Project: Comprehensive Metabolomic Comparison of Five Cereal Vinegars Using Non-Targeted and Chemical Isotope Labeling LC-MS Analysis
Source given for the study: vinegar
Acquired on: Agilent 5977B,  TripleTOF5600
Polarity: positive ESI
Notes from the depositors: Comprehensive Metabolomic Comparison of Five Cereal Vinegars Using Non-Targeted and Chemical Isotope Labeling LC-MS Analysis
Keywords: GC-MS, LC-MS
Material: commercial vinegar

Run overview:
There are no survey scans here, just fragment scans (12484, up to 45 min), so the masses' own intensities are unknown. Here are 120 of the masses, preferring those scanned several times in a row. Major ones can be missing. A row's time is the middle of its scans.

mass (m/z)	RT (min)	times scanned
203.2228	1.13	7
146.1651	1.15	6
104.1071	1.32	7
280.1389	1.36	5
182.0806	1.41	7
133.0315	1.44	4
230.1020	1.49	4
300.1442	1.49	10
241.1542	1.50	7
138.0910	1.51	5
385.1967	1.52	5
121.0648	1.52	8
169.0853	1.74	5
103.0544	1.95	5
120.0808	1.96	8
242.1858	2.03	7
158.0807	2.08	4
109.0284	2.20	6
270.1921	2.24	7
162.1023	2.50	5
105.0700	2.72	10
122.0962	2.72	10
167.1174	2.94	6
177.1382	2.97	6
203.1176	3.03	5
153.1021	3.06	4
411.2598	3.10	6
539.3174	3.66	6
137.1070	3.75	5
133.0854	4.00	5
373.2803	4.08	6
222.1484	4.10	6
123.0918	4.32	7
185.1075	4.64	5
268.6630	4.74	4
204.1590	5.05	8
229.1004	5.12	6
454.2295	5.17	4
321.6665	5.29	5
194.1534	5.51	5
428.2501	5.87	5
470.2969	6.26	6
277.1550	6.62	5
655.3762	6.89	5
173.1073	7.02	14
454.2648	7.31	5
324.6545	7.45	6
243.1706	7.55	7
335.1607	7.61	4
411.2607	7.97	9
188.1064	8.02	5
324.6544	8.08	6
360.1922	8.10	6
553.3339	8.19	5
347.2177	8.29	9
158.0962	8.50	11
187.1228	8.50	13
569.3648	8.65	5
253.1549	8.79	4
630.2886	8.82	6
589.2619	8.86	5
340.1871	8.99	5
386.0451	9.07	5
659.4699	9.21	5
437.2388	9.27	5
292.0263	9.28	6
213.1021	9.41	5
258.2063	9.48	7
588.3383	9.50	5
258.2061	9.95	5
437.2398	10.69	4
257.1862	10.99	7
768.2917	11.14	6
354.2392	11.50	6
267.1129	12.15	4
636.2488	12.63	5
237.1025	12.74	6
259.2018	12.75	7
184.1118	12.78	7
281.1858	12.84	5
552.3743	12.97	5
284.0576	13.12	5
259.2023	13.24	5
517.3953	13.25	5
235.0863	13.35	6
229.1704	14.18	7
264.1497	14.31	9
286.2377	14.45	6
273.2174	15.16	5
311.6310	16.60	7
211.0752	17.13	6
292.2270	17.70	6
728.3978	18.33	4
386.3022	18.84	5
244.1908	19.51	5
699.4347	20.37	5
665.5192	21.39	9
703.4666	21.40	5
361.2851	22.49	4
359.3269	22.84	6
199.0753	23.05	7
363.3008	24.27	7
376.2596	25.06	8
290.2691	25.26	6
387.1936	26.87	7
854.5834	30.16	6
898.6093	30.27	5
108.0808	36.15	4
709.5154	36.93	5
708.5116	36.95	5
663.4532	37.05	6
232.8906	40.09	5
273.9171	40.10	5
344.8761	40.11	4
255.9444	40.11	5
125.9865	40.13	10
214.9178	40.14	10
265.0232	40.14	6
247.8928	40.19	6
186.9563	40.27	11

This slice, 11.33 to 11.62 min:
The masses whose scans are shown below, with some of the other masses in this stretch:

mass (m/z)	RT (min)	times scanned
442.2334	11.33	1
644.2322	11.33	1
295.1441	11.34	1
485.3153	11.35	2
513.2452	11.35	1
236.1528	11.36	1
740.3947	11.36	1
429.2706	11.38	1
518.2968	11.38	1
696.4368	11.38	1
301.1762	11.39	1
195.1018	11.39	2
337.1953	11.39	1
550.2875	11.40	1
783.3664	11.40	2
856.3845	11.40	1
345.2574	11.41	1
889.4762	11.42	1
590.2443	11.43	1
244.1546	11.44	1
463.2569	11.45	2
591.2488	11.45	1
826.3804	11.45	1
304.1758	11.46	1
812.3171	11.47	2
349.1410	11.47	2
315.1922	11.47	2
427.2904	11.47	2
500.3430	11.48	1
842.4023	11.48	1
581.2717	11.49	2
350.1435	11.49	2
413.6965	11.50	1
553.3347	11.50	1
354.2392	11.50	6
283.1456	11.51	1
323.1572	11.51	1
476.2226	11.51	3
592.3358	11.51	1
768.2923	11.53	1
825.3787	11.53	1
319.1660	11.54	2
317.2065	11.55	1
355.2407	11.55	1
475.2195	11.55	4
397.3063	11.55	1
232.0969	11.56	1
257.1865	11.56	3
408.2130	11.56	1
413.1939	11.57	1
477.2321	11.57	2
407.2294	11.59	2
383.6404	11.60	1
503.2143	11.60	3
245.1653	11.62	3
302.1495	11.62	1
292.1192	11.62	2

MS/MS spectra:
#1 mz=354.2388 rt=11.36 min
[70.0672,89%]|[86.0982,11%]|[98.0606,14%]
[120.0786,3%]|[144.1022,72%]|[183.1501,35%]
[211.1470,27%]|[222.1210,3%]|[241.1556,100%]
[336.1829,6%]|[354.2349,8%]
C18H32N3O4+; most likely C18H31N3O4 as [M+H]+. No structure assigned. Confidence 1.00.
Assigned peaks:
  m/z 98.0606 C5H8NO+
  m/z 144.1022 C7H14NO2+
  m/z 183.1501 C10H19N2O+
  m/z 211.1470 C16H19+
  m/z 241.1556 C12H21N2O3+
  m/z 354.2349 C18H32N3O4+ (precursor)

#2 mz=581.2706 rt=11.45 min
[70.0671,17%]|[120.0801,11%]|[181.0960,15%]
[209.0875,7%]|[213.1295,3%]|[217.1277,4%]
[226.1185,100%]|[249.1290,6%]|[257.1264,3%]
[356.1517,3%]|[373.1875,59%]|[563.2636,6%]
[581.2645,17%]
C29H37N6O7+; most likely C29H36N6O7 as [M+H]+. No structure assigned. Confidence 0.97.
Assigned peaks:
  m/z 120.0801 C8H10N+
  m/z 209.0875 C5H13N4O5+
  m/z 226.1185 C10H16N3O3+
  m/z 373.1875 C19H25N4O4+
  m/z 563.2636 C29H35N6O6+ (loss of H2O)

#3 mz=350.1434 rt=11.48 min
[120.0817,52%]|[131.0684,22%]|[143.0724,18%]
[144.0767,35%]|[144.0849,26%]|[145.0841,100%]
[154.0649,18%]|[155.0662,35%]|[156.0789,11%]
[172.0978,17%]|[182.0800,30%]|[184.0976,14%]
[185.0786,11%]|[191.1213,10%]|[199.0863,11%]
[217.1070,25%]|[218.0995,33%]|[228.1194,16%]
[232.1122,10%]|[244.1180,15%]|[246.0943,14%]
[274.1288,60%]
Low-mass fragments fit 120.0817 C8H10N+. No formula scored well. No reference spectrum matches.

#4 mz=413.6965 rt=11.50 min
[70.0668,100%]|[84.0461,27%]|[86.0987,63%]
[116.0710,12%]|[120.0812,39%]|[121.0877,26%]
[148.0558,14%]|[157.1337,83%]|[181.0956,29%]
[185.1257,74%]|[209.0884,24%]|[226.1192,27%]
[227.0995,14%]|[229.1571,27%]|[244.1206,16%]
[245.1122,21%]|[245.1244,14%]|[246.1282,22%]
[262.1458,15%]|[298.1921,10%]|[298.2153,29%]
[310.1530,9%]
Low-mass fragments fit 120.0812 C8H10N+, 116.0710 C5H10NO2+. No formula scored well. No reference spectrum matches.

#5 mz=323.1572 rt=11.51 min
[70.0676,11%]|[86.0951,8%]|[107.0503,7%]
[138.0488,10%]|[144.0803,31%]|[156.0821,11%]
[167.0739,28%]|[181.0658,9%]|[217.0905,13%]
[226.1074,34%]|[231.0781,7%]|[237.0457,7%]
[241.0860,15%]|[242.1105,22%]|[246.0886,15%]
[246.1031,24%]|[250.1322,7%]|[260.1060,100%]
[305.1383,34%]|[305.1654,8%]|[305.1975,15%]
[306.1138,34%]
Low-mass fragments fit 144.0803 C10H10N+, 107.0503 C7H7O+. No formula scored well. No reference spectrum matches.

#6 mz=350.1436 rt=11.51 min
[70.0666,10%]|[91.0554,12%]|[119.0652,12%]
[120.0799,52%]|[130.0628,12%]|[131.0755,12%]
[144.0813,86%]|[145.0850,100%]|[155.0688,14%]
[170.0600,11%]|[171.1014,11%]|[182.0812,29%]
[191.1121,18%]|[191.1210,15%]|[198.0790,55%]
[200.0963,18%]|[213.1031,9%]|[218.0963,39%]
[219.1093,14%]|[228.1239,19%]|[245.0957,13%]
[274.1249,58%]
Low-mass fragments fit 144.0813 C10H10N+, 91.0554 C7H7+. No formula scored well. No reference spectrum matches.

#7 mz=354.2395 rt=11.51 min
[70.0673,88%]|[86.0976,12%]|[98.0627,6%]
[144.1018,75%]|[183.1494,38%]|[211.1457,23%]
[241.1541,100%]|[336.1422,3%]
C18H32N3O4+; most likely C18H31N3O4 as [M+H]+. No structure assigned. Confidence 1.00.
Assigned peaks:
  m/z 86.0976 C5H12N+
  m/z 144.1018 C7H14NO2+
  m/z 183.1494 C10H19N2O+
  m/z 211.1457 C11H19N2O2+
  m/z 241.1541 C12H21N2O3+

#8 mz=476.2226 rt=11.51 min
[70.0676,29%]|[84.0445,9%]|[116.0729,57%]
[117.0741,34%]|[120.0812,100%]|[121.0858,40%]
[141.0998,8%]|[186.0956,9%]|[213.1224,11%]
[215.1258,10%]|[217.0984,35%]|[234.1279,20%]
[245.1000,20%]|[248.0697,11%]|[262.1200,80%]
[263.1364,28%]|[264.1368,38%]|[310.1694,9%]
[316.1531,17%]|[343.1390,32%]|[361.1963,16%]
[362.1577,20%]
Composition C23H31N4O7+; not identified further. What was isolated is the M+1 isotope of that ion. Confidence 0.93.

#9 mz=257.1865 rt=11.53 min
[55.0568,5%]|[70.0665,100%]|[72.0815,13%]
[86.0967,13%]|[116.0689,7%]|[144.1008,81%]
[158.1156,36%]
Composition C13H25N2O3+; not identified further. This scan alone may not settle the call.

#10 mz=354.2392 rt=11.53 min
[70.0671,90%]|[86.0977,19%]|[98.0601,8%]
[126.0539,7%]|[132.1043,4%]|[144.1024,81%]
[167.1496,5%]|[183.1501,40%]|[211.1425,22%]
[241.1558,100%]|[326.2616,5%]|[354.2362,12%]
C18H32N3O4+; most likely C18H31N3O4 as [M+H]+. No structure assigned. Confidence 1.00.
Assigned peaks:
  m/z 86.0977 C5H12N+
  m/z 98.0601 C5H8NO+
  m/z 126.0539 C6H8NO2+
  m/z 144.1024 C7H14NO2+
  m/z 183.1501 C10H19N2O+
  m/z 241.1558 C12H21N2O3+
  m/z 354.2362 C18H32N3O4+ (precursor)

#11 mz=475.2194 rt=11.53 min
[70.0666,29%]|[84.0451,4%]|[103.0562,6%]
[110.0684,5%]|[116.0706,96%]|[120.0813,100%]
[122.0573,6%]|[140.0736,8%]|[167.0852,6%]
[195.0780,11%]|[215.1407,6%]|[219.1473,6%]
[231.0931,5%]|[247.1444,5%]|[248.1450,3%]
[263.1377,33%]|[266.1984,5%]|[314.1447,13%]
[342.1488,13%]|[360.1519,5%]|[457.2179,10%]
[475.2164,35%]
C23H31N4O7+; most likely C23H30N4O7 as [M+H]+. No structure assigned. Confidence 0.74.
Possible structures for C23H32N4O8 [M+H-H2O]+ (probability):
  CC(O)C(NC(=O)C(N)CCC(=O)O)C(=O)NC(Cc1ccccc1)C(=O)N1CCCC1C(=O)O (in silico) (13%)
  not listed (87%)
Assigned peaks:
  m/z 116.0706 C5H10NO2+
  m/z 120.0813 C8H10N+
  m/z 167.0852 C13H11+
  m/z 195.0780 C12H9N3+•
  m/z 215.1407 C10H19N2O3+
  m/z 247.1444 C14H19N2O2+
  m/z 263.1377 C14H19N2O3+
  m/z 475.2164 C23H31N4O7+ (precursor)

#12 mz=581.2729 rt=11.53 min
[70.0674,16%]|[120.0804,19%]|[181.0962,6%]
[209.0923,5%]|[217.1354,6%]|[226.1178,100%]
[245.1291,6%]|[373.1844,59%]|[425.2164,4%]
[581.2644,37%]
C29H37N6O7+; most likely C29H36N6O7 as [M+H]+. No structure assigned. Confidence 0.98.
Assigned peaks:
  m/z 120.0804 C8H10N+
  m/z 209.0923 C10H13N2O3+
  m/z 226.1178 C10H16N3O3+
  m/z 245.1291 C14H17N2O2+

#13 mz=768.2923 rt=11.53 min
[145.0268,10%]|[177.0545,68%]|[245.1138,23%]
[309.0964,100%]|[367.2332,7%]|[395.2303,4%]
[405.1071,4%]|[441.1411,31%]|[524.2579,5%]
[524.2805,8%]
C32H50NO20+; most likely C32H46O20 as [M+NH4]+. No structure assigned. Confidence 0.93. Likely class: Cinnamic acids and derivatives.
Assigned peaks:
  m/z 177.0545 C10H9O3+
  m/z 309.0964 C15H17O7+
  m/z 367.2332 C17H35O8+
  m/z 441.1411 C20H25O11+
  m/z 524.2579 C19H42NO15+

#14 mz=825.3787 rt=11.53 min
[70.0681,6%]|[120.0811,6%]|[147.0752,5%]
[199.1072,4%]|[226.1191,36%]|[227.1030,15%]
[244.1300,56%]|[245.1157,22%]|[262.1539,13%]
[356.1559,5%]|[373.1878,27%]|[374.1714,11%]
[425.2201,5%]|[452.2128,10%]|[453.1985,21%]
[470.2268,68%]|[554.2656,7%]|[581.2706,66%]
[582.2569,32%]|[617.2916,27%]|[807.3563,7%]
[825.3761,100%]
Low-mass fragments fit 120.0811 C8H10N+. No formula scored well. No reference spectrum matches.

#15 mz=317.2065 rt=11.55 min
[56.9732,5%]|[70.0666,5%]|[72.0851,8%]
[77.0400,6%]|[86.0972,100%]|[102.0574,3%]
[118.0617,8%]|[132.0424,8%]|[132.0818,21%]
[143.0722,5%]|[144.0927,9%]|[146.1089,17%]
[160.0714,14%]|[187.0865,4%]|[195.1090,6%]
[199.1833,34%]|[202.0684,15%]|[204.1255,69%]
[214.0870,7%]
Ion formula probably C15H29N2O5+. Confidence 0.57.
Assigned peaks:
  m/z 86.0972 C5H12N+
  m/z 132.0818 C9H10N+
  m/z 146.1089 C11H14+•
  m/z 204.1255 C12H16N2O+•

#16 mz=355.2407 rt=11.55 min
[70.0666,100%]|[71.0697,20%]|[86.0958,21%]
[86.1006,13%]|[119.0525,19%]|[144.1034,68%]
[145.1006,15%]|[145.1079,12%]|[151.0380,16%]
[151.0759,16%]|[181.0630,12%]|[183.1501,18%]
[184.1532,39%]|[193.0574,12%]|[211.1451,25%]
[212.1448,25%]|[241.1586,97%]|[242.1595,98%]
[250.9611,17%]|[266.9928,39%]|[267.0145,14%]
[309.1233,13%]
Ion formula probably C18H32N3O4+. What was isolated is the M+1 isotope of that ion.

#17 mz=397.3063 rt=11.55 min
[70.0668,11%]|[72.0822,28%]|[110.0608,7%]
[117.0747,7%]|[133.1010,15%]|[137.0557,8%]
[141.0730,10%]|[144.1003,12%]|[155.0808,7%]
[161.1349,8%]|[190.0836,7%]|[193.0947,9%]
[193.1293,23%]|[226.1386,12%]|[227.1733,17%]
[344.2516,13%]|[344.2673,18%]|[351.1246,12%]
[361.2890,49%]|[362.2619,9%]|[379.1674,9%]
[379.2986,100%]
Low-mass fragments fit 133.1010 C10H13+, 110.0608 C6H8NO+. No formula scored well. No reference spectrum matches.

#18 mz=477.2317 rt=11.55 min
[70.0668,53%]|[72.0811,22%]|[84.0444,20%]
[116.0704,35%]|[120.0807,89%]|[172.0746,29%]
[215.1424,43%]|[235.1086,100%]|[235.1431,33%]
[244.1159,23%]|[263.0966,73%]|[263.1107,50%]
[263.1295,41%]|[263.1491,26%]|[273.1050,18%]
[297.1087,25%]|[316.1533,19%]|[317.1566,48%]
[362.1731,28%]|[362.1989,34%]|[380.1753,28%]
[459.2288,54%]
Low-mass fragments fit 120.0807 C8H10N+, 116.0704 C5H10NO2+, 84.0444 C4H6NO+, 72.0811 C4H10N+. No formula scored well. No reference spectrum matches.

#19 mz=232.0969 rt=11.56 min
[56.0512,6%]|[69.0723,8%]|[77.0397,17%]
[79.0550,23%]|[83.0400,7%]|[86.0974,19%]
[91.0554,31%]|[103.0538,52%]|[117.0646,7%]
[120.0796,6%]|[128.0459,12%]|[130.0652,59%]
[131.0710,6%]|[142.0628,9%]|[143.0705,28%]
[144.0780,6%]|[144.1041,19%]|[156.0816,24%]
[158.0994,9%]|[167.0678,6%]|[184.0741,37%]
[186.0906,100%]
Ion C13H14NO3+; neutral C13H13NO3, RDBE 8; structure open.
Assigned peaks:
  m/z 77.0397 C6H5+
  m/z 79.0550 C6H7+
  m/z 91.0554 C7H7+
  m/z 103.0538 C8H7+
  m/z 120.0796 C8H10N+
  m/z 130.0652 C9H8N+
  m/z 143.0705 C7H11O3+ (loss of C6H3N)
  m/z 156.0816 C11H10N+ (loss of C2H4O3)
  m/z 186.0906 C12H12NO+ (loss of CH2O2)

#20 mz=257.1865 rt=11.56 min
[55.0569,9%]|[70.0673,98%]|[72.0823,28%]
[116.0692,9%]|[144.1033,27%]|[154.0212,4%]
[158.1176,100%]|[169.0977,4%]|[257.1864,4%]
Ion formula probably C13H25N2O3+. This scan alone may not settle the call.

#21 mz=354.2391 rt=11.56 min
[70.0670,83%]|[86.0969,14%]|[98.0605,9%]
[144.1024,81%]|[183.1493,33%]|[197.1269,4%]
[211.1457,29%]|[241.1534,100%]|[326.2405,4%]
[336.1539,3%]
C18H32N3O4+; most likely C18H31N3O4 as [M+H]+. No structure assigned. Confidence 1.00.
Assigned peaks:
  m/z 86.0969 C5H12N+
  m/z 98.0605 C5H8NO+
  m/z 144.1024 C7H14NO2+
  m/z 183.1493 C10H19N2O+
  m/z 211.1457 C11H19N2O2+
  m/z 241.1534 C12H21N2O3+

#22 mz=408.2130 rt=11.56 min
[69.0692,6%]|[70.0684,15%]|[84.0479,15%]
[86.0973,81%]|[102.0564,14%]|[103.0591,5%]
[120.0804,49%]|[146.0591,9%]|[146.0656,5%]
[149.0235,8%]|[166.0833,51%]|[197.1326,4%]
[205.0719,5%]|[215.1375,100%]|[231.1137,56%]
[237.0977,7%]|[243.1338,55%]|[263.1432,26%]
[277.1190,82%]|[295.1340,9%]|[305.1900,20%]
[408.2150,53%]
[M+H]+ of C20H29N3O6; a weak lead is Ile-Glu-Phe, CCC(C)C(N)C(=O)NC(CCC(=O)O)C(=O)NC(Cc1ccccc1)C(=O)O or something close to it. Confidence 0.52.
Possible structures for C20H29N3O6 [M+H]+ (probability):
  Ile-Glu-Phe, CCC(C)C(N)C(=O)NC(CCC(=O)O)C(=O)NC(Cc1ccccc1)C(=O)O (34%)
  Leu-Glu-Phe, CC(C)CC(N)C(=O)NC(CCC(=O)O)C(=O)NC(Cc1ccccc1)C(=O)O (9%)
  Glu-Ile-Phe, CCC(C)C(NC(=O)C(N)CCC(=O)O)C(=O)NC(Cc1ccccc1)C(=O)O (4%)
  not listed (53%)
Assigned peaks:
  m/z 69.0692 C5H9+
  m/z 86.0973 C5H12N+
  m/z 120.0804 C8H10N+
  m/z 146.0591 C9H8NO+
  m/z 149.0235 C8H5O3+
  m/z 197.1326 C15H17+
  m/z 205.0719 C8H13O6+
  m/z 215.1375 C10H19N2O3+
  m/z 231.1137 C13H15N2O2+
  m/z 243.1338 C11H19N2O4+
  m/z 263.1432 C19H19O+
  m/z 277.1190 C14H17N2O4+
  m/z 295.1340 C19H19O3+
  m/z 408.2150 C20H30N3O6+ (precursor)

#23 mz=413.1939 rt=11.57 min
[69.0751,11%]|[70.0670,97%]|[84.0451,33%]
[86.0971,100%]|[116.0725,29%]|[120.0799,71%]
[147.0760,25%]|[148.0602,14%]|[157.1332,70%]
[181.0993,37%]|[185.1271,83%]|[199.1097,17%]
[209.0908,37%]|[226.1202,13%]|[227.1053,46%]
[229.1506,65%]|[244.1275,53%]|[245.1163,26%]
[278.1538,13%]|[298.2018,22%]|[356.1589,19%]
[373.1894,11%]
Low-mass fragments fit 147.0760 C5H11N2O3+, 86.0971 C5H12N+, 84.0451 C4H6NO+. No formula scored well. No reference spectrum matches.

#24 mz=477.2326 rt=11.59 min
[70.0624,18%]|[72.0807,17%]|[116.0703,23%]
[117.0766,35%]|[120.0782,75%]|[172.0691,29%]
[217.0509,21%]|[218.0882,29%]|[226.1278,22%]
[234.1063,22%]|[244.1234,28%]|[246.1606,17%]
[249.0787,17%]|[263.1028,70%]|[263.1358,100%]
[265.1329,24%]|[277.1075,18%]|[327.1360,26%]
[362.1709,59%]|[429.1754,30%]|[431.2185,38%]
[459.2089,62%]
Low-mass fragments fit 116.0703 C5H10NO2+, 72.0807 C4H10N+. No formula scored well. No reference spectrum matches.

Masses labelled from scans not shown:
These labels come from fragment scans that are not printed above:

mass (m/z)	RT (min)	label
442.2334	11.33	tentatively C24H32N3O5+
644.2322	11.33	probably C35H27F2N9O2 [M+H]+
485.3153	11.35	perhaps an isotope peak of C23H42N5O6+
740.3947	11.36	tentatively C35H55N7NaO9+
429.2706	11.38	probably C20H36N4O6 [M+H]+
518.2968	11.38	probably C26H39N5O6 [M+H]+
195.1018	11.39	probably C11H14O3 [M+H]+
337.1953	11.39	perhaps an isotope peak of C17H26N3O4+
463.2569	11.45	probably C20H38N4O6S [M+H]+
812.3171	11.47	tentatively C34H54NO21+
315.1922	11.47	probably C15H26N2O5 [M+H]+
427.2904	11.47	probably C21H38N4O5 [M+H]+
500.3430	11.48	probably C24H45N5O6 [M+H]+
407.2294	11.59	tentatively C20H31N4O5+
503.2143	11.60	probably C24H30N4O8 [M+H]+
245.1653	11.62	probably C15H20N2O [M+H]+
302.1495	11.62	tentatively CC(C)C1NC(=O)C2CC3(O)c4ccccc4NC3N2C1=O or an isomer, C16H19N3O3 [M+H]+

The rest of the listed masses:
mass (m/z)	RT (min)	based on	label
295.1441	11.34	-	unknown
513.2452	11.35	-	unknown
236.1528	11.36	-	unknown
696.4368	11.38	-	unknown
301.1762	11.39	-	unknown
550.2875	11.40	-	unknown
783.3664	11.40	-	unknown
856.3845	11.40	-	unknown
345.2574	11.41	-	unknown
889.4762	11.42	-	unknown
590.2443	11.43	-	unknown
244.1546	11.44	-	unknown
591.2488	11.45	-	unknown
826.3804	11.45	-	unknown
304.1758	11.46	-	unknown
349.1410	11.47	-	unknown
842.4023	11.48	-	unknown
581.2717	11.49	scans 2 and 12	probably C29H36N6O7 [M+H]+
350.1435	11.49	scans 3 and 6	unknown
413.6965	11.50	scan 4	unknown
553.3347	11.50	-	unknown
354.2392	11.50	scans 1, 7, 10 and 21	probably C18H31N3O4 [M+H]+
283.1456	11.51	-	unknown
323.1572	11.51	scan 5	unknown
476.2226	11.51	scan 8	perhaps an isotope peak of C23H31N4O7+
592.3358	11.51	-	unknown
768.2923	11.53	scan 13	probably C32H46O20 [M+NH4]+
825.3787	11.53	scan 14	unknown
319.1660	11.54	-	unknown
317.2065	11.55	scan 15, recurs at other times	tentatively C15H29N2O5+ (perhaps background, or a peak's tail)
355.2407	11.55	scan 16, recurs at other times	perhaps an isotope peak of C18H32N3O4+ (perhaps background, or a peak's tail)
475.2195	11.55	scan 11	probably C23H30N4O7 [M+H]+
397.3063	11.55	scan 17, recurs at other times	unknown (perhaps background, or a peak's tail)
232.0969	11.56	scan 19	C13H14NO3+
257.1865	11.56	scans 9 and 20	probably C13H25N2O3+
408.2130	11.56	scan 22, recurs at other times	tentatively Ile-Glu-Phe or an isomer, C20H29N3O6 [M+H]+ (perhaps background, or a peak's tail)
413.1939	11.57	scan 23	unknown
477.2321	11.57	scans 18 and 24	unknown
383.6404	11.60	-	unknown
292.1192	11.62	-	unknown